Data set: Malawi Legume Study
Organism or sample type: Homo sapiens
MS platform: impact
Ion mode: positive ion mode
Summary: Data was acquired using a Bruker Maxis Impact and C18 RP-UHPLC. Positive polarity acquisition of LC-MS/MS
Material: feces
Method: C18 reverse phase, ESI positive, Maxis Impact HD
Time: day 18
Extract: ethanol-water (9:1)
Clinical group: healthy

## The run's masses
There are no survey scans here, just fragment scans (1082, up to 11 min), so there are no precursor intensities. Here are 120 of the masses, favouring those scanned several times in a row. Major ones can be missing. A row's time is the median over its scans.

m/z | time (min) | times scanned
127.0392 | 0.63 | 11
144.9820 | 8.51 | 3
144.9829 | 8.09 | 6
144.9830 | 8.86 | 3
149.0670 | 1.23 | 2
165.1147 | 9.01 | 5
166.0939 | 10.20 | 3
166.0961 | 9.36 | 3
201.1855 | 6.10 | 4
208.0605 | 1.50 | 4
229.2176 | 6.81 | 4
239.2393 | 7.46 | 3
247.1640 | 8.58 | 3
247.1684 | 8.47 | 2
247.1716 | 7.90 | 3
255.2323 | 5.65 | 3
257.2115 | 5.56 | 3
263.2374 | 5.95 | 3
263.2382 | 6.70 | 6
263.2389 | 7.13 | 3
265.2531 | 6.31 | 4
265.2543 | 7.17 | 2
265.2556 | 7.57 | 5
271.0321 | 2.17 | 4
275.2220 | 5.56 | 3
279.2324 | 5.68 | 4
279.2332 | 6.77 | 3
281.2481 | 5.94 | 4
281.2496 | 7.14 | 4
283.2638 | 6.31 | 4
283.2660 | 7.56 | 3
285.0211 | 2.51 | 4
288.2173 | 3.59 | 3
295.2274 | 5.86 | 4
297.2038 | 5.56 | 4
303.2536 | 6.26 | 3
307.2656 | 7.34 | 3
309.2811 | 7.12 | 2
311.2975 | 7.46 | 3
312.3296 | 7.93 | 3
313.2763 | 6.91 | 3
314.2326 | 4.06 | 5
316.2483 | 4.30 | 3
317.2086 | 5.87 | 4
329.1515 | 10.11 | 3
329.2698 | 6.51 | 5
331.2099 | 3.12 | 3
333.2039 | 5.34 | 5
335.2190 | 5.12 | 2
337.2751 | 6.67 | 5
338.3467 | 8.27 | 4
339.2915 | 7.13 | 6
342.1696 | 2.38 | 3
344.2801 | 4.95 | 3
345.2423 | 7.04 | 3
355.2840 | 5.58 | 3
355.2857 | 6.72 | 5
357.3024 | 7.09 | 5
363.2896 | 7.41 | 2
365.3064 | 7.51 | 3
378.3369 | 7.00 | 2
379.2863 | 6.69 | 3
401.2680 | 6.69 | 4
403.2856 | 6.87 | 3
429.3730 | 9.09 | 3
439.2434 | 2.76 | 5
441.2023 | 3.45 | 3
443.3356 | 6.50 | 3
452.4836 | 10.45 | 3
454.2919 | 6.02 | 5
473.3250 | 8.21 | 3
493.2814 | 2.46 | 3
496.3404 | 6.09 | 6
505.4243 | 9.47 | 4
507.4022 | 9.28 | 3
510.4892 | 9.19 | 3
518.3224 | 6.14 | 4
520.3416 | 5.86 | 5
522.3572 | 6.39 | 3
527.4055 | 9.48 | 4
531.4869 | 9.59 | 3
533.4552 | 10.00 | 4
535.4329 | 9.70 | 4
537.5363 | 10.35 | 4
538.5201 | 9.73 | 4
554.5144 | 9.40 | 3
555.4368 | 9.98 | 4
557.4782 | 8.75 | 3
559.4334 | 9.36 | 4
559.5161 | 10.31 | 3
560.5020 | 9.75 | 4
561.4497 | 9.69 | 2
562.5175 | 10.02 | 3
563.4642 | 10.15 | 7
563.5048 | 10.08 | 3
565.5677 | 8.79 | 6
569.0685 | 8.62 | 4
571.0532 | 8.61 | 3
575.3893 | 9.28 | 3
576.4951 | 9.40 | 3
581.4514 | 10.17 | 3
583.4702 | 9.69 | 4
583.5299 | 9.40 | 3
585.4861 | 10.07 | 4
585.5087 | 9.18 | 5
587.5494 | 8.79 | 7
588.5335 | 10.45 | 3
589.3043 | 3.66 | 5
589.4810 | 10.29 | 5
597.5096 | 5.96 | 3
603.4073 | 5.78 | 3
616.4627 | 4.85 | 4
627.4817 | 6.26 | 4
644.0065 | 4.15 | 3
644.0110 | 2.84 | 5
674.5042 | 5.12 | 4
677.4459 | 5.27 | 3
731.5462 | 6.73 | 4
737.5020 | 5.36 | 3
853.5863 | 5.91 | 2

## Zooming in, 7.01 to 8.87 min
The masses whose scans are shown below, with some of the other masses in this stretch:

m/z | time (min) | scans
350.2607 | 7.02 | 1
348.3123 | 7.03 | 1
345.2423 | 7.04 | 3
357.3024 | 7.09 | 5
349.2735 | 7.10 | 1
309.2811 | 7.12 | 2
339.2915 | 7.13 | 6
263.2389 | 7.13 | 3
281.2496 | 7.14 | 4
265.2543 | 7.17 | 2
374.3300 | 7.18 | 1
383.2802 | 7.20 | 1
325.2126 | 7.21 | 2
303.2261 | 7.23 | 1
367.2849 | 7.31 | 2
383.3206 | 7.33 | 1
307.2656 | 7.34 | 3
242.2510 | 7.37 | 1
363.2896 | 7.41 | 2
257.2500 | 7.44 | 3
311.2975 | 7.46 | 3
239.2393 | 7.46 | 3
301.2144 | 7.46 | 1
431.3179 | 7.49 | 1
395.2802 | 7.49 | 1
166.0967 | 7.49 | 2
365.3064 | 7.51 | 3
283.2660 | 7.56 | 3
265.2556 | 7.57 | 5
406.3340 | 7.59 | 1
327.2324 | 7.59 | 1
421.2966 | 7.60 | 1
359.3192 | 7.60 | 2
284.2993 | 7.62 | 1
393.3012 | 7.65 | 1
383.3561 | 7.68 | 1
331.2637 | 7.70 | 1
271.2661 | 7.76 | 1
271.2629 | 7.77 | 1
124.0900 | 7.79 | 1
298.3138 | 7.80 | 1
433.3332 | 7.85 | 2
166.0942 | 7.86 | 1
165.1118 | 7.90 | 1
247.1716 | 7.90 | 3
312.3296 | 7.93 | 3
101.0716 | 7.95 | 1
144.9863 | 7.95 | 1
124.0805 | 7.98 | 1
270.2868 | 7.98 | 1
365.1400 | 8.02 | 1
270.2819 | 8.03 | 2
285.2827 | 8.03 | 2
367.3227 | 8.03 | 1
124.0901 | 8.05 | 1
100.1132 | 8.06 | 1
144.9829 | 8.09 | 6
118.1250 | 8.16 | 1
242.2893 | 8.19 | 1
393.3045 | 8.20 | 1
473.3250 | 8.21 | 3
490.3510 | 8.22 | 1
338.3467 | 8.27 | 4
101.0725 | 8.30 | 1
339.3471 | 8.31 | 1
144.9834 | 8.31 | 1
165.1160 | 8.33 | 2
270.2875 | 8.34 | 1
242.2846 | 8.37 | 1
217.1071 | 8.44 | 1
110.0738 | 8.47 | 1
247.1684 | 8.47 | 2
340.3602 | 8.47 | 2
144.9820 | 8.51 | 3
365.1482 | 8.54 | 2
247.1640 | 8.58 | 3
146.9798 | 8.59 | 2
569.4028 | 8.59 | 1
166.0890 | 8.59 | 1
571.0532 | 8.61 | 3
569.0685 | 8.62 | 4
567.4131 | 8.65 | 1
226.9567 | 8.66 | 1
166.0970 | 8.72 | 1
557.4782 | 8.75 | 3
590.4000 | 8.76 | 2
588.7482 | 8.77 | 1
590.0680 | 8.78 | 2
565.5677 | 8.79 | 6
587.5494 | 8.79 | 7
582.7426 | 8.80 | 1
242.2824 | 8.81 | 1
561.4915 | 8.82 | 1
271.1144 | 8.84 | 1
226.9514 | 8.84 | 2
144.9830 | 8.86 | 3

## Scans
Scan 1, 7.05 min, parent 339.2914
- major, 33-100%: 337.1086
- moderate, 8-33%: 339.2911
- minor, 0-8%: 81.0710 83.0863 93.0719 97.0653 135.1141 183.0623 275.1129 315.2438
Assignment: Ion formula probably C21H39O3+. A better scan would help confirm this. Much of the strong signal is not assigned to this ion.

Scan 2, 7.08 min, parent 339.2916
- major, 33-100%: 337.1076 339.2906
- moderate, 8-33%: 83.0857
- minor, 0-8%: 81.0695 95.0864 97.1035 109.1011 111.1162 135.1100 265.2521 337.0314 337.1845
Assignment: Ion formula probably C21H39O3+. A better scan would help confirm this.

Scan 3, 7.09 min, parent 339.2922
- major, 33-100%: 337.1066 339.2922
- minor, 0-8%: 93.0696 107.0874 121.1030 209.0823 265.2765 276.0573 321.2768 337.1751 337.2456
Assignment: Composition C21H39O3+; not identified further. A better scan would help confirm this. Much of the strong signal is not assigned to this ion.

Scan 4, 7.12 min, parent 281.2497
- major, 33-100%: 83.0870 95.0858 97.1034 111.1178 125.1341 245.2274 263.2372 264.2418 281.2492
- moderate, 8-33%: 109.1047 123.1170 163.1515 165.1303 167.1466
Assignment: Tentatively the lipid FA 18:2 (C18H32O2, [M+H]+).
Peaks: m/z 281.2492 precursor; m/z 263.2372 C18H31O+; m/z 245.2274 C18H29+; m/z 125.1341 C9H17+; m/z 123.1170 C9H15+; m/z 111.1178 C8H15+; m/z 97.1034 C7H13+; m/z 95.0858 C7H11+; m/z 83.0870 C6H11+

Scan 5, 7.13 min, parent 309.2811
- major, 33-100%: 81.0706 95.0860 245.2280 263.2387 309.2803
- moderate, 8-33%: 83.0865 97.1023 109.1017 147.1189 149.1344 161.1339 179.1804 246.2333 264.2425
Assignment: Tentatively the lipid FA 18:2 ethyl ester (C20H36O2, [M+H]+).
Peaks: m/z 309.2803 precursor; m/z 263.2387 C18H31O+; m/z 245.2280 C18H29+; m/z 179.1804 C13H23+; m/z 161.1339 C12H17+; m/z 149.1344 C11H17+; m/z 147.1189 C11H15+; m/z 109.1017 C8H13+; m/z 97.1023 C7H13+; m/z 95.0860 C7H11+; m/z 83.0865 C6H11+; m/z 81.0706 C6H9+

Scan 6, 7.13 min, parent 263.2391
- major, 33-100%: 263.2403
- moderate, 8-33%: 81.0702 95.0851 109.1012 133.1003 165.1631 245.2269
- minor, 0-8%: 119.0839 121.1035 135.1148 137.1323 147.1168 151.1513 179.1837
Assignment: Comes out with scan 4, and together they fit one molecule, C18H32O2, as [M+H]+ there and [M+H-H2O]+ here. That would make the ion C18H31O+.
Peaks: m/z 263.2403 precursor; m/z 245.2269 C18H29+; m/z 165.1631 C12H21+; m/z 147.1168 C11H15+; m/z 137.1323 C10H17+; m/z 133.1003 C10H13+; m/z 121.1035 C9H13+; m/z 109.1012 C8H13+; m/z 95.0851 C7H11+; m/z 81.0702 C6H9+

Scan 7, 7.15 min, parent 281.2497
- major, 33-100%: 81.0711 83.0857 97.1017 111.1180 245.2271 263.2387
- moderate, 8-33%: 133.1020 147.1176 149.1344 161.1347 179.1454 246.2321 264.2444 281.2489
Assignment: Tentatively the lipid FA 18:2 (C18H32O2, [M+H]+).
Peaks: m/z 281.2489 precursor; m/z 263.2387 C18H31O+; m/z 245.2271 C18H29+; m/z 179.1454 C12H19O+; m/z 149.1344 C11H17+; m/z 147.1176 C11H15+; m/z 133.1020 C10H13+; m/z 111.1180 C8H15+; m/z 97.1017 C7H13+; m/z 83.0857 C6H11+; m/z 81.0711 C6H9+

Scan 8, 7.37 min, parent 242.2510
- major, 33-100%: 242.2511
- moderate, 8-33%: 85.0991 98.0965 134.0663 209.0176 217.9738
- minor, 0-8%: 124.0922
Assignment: Ion formula probably C15H32NO+. A better scan would help confirm this.

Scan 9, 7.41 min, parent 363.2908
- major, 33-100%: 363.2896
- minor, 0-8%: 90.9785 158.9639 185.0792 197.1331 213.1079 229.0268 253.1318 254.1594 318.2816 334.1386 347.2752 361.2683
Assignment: Ion formula probably C21H40NaO3+. This ion alone may not settle the call.

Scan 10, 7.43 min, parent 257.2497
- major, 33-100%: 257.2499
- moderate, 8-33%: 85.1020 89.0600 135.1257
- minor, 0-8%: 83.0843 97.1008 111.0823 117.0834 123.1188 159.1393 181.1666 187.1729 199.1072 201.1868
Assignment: Ion formula probably C16H33O2+.

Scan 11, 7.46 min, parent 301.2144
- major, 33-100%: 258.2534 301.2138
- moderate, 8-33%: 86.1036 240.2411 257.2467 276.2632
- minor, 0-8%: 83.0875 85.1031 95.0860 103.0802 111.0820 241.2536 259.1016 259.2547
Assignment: Ion formula probably C20H29O2+. A better scan would help confirm this. Much of the strong signal is not assigned to this ion.

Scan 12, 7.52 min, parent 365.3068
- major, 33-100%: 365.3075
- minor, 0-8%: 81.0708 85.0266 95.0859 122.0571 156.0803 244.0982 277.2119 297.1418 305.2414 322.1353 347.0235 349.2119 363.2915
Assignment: Composition C23H41O3+; not identified further. A better scan would help confirm this.

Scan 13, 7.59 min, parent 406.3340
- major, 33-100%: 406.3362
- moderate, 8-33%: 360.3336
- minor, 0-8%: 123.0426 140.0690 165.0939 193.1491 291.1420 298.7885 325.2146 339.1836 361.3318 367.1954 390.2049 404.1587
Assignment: Composition C25H44NO3+; not identified further. A better scan would help confirm this.

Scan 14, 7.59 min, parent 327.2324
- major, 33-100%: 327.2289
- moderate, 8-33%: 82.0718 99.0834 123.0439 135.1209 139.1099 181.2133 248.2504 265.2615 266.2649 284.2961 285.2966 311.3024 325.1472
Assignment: Ion formula probably C20H32NaO2+. This ion alone may not settle the call.

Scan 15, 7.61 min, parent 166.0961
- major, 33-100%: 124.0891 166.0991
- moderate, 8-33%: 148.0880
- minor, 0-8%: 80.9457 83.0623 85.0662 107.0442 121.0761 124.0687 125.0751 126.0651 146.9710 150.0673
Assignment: Likely formula C8H11N3O ([M+H]+, ion C8H12N3O+).

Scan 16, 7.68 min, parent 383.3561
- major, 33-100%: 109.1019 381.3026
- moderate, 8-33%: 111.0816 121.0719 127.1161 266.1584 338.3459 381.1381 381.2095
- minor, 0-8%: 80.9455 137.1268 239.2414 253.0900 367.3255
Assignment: Ion formula probably C24H47O3+. A better scan would help confirm this.
Peaks: m/z 367.3255 C23H43O3+; m/z 111.0816 C7H11O+; m/z 109.1019 C8H13+

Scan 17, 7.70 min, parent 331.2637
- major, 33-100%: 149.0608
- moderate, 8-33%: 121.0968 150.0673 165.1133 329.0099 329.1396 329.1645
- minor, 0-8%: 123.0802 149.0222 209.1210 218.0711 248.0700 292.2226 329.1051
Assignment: Ion formula probably C22H35O2+.
Peaks: m/z 149.0608 C9H9O2+; m/z 123.0802 C8H11O+

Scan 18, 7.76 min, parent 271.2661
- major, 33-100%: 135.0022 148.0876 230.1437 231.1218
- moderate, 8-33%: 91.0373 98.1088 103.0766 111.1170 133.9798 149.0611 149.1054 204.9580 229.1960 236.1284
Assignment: Ion formula probably C17H35O2+. A better scan would help confirm this.

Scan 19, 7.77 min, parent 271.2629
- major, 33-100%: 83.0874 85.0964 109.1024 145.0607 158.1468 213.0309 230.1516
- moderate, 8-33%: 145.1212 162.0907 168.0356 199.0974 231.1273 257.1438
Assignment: Composition C17H35O2+; not identified further. A better scan would help confirm this.

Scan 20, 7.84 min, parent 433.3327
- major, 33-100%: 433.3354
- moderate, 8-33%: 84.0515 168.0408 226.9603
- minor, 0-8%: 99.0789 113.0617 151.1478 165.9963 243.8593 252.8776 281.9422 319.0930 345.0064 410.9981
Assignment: Ion formula probably C27H45O4+. A better scan would help confirm this.

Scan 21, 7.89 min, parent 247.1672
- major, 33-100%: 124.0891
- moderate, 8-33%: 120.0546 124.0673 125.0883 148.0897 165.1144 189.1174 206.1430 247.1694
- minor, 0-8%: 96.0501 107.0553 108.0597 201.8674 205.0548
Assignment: Ion formula probably C16H23O2+.

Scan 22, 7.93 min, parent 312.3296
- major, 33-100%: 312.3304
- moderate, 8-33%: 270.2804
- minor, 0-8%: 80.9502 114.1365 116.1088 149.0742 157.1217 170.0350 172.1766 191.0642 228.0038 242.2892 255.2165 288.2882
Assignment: Ion formula probably C20H42NO+. A better scan would help confirm this.

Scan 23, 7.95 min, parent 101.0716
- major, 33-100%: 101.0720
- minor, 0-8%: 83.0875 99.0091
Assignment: Ion formula probably C4H9N2O+.

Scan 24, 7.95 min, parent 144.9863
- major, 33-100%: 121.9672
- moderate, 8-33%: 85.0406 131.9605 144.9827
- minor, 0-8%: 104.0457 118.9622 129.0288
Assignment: Ion formula probably C5H2N2NaS+. Much of the strong signal is not assigned to this ion.

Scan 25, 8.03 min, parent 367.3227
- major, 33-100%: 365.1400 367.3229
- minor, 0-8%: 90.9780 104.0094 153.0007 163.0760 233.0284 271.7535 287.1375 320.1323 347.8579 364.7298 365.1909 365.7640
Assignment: Ion formula probably C21H44NaO3+. A better scan would help confirm this.

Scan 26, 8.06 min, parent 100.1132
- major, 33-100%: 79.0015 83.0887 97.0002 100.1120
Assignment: Composition C6H14N+; not identified further. A better scan would help confirm this.

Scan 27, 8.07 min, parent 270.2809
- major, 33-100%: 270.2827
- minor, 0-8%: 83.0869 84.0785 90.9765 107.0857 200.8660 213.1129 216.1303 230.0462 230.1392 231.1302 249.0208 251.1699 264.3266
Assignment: Ion formula probably C17H36NO+. A better scan would help confirm this.

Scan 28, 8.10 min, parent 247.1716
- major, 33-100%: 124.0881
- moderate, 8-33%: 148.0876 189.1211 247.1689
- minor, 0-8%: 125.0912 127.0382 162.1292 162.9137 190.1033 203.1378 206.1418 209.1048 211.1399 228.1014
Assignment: Ion formula probably C16H23O2+. A better scan would help confirm this.

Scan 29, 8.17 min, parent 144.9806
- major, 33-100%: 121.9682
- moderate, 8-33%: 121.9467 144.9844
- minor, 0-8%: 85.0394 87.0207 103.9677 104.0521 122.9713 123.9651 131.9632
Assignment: Ion formula probably C2H7ClO3P+. A better scan would help confirm this. Much of the strong signal is not assigned to this ion.

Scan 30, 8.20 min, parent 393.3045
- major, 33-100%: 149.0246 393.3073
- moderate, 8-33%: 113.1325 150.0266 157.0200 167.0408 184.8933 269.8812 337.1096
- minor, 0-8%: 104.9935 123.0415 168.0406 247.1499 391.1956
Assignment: Ion formula probably C24H41O4+. A better scan would help confirm this.
Peaks: m/z 149.0246 C8H5O3+; m/z 113.1325 C8H17+

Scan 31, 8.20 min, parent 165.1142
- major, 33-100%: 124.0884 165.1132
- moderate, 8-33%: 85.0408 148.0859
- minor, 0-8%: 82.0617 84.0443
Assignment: Ion formula probably C8H13N4+.
Peaks: m/z 165.1132 precursor; m/z 148.0859 C8H10N3+; m/z 124.0884 C6H10N3+

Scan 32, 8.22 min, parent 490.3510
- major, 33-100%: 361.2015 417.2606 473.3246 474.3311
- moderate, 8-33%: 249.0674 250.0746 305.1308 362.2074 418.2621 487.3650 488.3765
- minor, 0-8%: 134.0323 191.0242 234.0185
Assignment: Ion formula probably C29H48NO5+. This ion alone may not settle the call.
Peaks: m/z 473.3246 C29H45O5+; m/z 417.2606 C25H37O5+; m/z 361.2015 C21H29O5+; m/z 250.0746 C12H12NO5+

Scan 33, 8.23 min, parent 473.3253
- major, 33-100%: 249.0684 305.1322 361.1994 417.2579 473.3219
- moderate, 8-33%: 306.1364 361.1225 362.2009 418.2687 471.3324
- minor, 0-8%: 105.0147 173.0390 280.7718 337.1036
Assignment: Likely formula C29H45O3P ([M+H]+, ion C29H46O3P+). Likely class: Benzene and substituted derivatives.
Peaks: m/z 473.3219 precursor; m/z 417.2579 C25H38O3P+; m/z 305.1322 C17H22O3P+
Chance of each structure for C29H45O3P [M+H]+: CC(C)(C)c1ccc(OP(C)(=O)Oc2ccc(C(C)(C)C)cc2C(C)(C)C)c(C(C)(C)C)c1 25%; bis(2,4-ditert-butylphenyl) methyl phosphite, COP(Oc1ccc(C(C)(C)C)cc1C(C)(C)C)Oc1ccc(C(C)(C)C)cc1C(C)(C)C 14%; Cc1cc(C(C)(C)C)c(OP(O)Oc2ccc(C(C)(C)C)cc2C(C)(C)C)c(C(C)(C)C)c1 11%; none of these 50%

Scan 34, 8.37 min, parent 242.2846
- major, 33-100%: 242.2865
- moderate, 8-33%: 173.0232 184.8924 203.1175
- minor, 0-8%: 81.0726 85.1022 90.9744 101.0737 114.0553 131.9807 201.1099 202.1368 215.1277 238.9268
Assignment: Composition C16H36N+; not identified further. A better scan would help confirm this.

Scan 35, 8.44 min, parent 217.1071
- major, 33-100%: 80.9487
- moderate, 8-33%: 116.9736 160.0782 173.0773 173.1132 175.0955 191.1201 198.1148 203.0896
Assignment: Reads as inorganic or metal-containing ion. A better scan would help confirm this.

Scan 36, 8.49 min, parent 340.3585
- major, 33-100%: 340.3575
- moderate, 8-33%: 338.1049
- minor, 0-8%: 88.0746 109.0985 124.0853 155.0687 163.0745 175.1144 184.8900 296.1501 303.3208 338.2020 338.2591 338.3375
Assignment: Ion formula probably C22H46NO+. A better scan would help confirm this.

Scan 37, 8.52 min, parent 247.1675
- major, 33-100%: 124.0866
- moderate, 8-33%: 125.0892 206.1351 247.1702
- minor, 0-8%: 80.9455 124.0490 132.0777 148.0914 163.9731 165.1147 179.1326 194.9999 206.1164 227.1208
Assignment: Ion formula probably C12H19N6+. A better scan would help confirm this.
Peaks: m/z 247.1702 precursor; m/z 165.1147 C8H13N4+; m/z 124.0866 C6H10N3+

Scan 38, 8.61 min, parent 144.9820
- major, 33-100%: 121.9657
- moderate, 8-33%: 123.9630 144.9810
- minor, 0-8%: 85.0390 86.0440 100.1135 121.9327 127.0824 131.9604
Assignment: Ion formula probably C5H2N2NaS+. A better scan would help confirm this. Much of the strong signal is not assigned to this ion.

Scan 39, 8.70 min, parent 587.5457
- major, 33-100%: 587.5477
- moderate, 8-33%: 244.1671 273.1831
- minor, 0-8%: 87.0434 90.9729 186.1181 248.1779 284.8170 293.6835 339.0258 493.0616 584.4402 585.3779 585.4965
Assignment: Ion formula probably C36H72N2NaO2+. This ion alone may not settle the call.

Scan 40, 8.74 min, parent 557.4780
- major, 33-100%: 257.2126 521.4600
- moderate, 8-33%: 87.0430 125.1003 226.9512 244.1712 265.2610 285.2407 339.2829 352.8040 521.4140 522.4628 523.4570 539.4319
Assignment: Ion formula probably C33H65O6+.
Peaks: m/z 521.4600 C33H61O4+; m/z 285.2407 C17H33O3+; m/z 257.2126 C15H29O3+; m/z 87.0430 C4H7O2+
Chance of each structure for C33H64O6 [M+H]+: 16-hydroxyhexadecanoyloxymethyl 16-hydroxyhexadecanoate, O=C(CCCCCCCCCCCCCCCO)OCOC(=O)CCCCCCCCCCCCCCCO 8%; 2,4-bis(14-hydroxytetradecyl)pentanedioic acid, O=C(O)C(CCCCCCCCCCCCCCO)CC(CCCCCCCCCCCCCCO)C(=O)O 3%; none of these 89%

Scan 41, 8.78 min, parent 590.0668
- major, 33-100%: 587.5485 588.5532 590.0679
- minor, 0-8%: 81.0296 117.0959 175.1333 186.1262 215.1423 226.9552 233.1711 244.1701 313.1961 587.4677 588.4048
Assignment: Reads as inorganic or metal-containing ion. A better scan would help confirm this.

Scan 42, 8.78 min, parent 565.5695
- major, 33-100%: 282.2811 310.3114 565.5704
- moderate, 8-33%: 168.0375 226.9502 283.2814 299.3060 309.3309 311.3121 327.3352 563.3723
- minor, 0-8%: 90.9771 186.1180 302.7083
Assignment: Likely N-[2-(hexadecanoylamino)ethyl]octadecanamide, CCCCCCCCCCCCCCCCCC(=O)NCCNC(=O)CCCCCCCCCCCCCCC or a close isomer (C36H72N2O2, [M+H]+). Likely class: Fatty Acyls. A better scan would help confirm this.
Peaks: m/z 565.5704 precursor; m/z 327.3352 C20H43N2O+; m/z 310.3114 C20H40NO+; m/z 309.3309 C20H41N2+; m/z 299.3060 C18H39N2O+; m/z 282.2811 C18H36NO+

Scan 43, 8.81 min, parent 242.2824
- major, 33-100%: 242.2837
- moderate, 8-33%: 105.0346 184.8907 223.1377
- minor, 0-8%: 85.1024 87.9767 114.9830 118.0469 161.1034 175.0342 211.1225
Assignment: Composition C16H36N+; not identified further. A better scan would help confirm this.

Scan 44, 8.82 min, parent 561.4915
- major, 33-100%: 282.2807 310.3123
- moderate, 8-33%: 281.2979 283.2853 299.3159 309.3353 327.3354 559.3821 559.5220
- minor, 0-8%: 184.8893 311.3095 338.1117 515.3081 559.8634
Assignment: Ion formula probably C36H65O4+. A better scan would help confirm this. Much of the strong signal is not assigned to this ion.

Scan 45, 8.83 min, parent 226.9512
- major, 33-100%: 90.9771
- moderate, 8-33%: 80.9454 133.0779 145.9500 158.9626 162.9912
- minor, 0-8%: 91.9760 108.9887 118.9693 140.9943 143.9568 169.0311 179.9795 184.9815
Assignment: Reads as salt cluster ion.

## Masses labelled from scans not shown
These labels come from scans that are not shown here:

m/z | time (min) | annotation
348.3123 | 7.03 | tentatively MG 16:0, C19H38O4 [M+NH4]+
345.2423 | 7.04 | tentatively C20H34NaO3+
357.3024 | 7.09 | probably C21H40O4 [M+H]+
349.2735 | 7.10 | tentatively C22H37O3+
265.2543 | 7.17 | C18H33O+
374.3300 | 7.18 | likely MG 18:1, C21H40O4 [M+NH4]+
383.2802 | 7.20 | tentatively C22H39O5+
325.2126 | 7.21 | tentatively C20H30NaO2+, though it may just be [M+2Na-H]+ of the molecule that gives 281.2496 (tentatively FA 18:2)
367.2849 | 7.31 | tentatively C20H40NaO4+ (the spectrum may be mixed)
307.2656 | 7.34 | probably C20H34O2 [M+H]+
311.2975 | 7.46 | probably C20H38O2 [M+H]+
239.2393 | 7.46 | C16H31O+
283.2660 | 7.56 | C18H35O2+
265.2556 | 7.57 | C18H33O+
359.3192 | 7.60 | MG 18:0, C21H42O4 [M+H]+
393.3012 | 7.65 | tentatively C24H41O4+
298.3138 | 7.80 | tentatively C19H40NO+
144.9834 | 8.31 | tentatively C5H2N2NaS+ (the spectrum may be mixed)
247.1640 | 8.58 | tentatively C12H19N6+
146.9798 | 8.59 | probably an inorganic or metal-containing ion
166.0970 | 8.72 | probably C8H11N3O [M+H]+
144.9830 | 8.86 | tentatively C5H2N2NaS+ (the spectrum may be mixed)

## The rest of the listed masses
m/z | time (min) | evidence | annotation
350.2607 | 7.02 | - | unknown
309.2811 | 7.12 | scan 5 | tentatively FA 18:2 ethyl ester, C20H36O2 [M+H]+
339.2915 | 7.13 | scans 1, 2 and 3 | tentatively C21H39O3+ (the spectrum may be mixed)
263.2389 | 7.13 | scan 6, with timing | probably [M+H-H2O]+ of the molecule that gives 281.2496 (tentatively FA 18:2)
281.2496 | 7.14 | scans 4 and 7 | tentatively FA 18:2, C18H32O2 [M+H]+
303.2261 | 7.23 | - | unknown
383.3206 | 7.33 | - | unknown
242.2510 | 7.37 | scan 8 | tentatively C15H32NO+
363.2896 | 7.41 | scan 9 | tentatively C21H40NaO3+
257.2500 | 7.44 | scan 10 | tentatively C16H33O2+
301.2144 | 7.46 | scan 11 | tentatively C20H29O2+ (the spectrum may be mixed)
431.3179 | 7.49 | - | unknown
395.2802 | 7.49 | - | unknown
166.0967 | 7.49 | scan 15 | probably C8H11N3O [M+H]+
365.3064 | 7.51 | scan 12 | probably C23H41O3+
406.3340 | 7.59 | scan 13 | probably C25H44NO3+
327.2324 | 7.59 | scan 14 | tentatively C20H32NaO2+
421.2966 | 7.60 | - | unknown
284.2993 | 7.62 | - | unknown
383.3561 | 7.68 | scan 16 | tentatively C24H47O3+
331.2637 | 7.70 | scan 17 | tentatively C22H35O2+
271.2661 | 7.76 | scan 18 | tentatively C17H35O2+
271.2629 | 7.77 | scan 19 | probably C17H35O2+
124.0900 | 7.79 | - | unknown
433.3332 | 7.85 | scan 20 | tentatively C27H45O4+
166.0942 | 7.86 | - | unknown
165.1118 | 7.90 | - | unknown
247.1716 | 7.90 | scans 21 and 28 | tentatively C16H23O2+
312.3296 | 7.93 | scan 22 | tentatively C20H42NO+
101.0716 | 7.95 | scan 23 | tentatively C4H9N2O+
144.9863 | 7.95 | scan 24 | tentatively C5H2N2NaS+ (the spectrum may be mixed)
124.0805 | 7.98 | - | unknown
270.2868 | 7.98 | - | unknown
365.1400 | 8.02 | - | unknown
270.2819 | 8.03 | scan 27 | tentatively C17H36NO+
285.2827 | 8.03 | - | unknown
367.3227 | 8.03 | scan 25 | tentatively C21H44NaO3+
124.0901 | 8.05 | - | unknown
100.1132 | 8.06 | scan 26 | probably C6H14N+
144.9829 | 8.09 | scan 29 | tentatively C2H7ClO3P+ (the spectrum may be mixed)
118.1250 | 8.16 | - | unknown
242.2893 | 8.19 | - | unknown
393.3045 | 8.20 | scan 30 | tentatively C24H41O4+
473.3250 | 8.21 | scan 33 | probably C29H45O3P [M+H]+
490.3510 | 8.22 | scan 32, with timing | tentatively C29H48NO5+, though it may just be [M+NH4]+ of the molecule that gives 473.3250 (C29H45O3P)
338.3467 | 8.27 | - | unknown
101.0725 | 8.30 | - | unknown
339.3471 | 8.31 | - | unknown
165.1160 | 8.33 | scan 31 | tentatively C8H13N4+
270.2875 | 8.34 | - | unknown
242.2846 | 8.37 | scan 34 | probably C16H36N+
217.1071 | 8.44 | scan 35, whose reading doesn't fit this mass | unknown
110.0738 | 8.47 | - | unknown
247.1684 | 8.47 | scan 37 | tentatively C12H19N6+
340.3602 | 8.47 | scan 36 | tentatively C22H46NO+
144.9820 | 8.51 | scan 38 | tentatively C5H2N2NaS+ (the spectrum may be mixed)
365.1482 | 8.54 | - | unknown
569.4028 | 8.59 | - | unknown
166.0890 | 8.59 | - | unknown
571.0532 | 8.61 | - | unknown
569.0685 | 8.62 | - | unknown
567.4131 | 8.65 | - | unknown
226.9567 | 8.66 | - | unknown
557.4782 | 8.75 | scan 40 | tentatively C33H65O6+
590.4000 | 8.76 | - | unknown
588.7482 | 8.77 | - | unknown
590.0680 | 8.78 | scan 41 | probably an inorganic or metal-containing ion
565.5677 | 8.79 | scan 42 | likely N-[2-(hexadecanoylamino)ethyl]octadecanamide or an isomer, C36H72N2O2 [M+H]+, usually a lab contaminant
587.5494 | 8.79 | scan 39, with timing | probably [M+Na]+ of the molecule that gives 565.5677 (likely N-[2-(hexadecanoylamino)ethyl]octadecanamide or an isomer), usually a lab contaminant
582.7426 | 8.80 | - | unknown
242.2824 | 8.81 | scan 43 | probably C16H36N+
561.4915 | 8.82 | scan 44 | tentatively C36H65O4+ (the spectrum may be mixed)
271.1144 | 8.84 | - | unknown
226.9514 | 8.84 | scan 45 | probably a salt cluster ion

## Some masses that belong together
- At 7.14 min, 2 masses probably come from one molecule, tentatively FA 18:2 (C18H32O2): 281.2496 [M+H]+ and 263.2389 [M+H-H2O]+.
- At 8.79 min, 2 masses probably come from one molecule, likely N-[2-(hexadecanoylamino)ethyl]octadecanamide or an isomer (C36H72N2O2), usually a lab contaminant: 565.5677 [M+H]+ and 587.5494 [M+Na]+.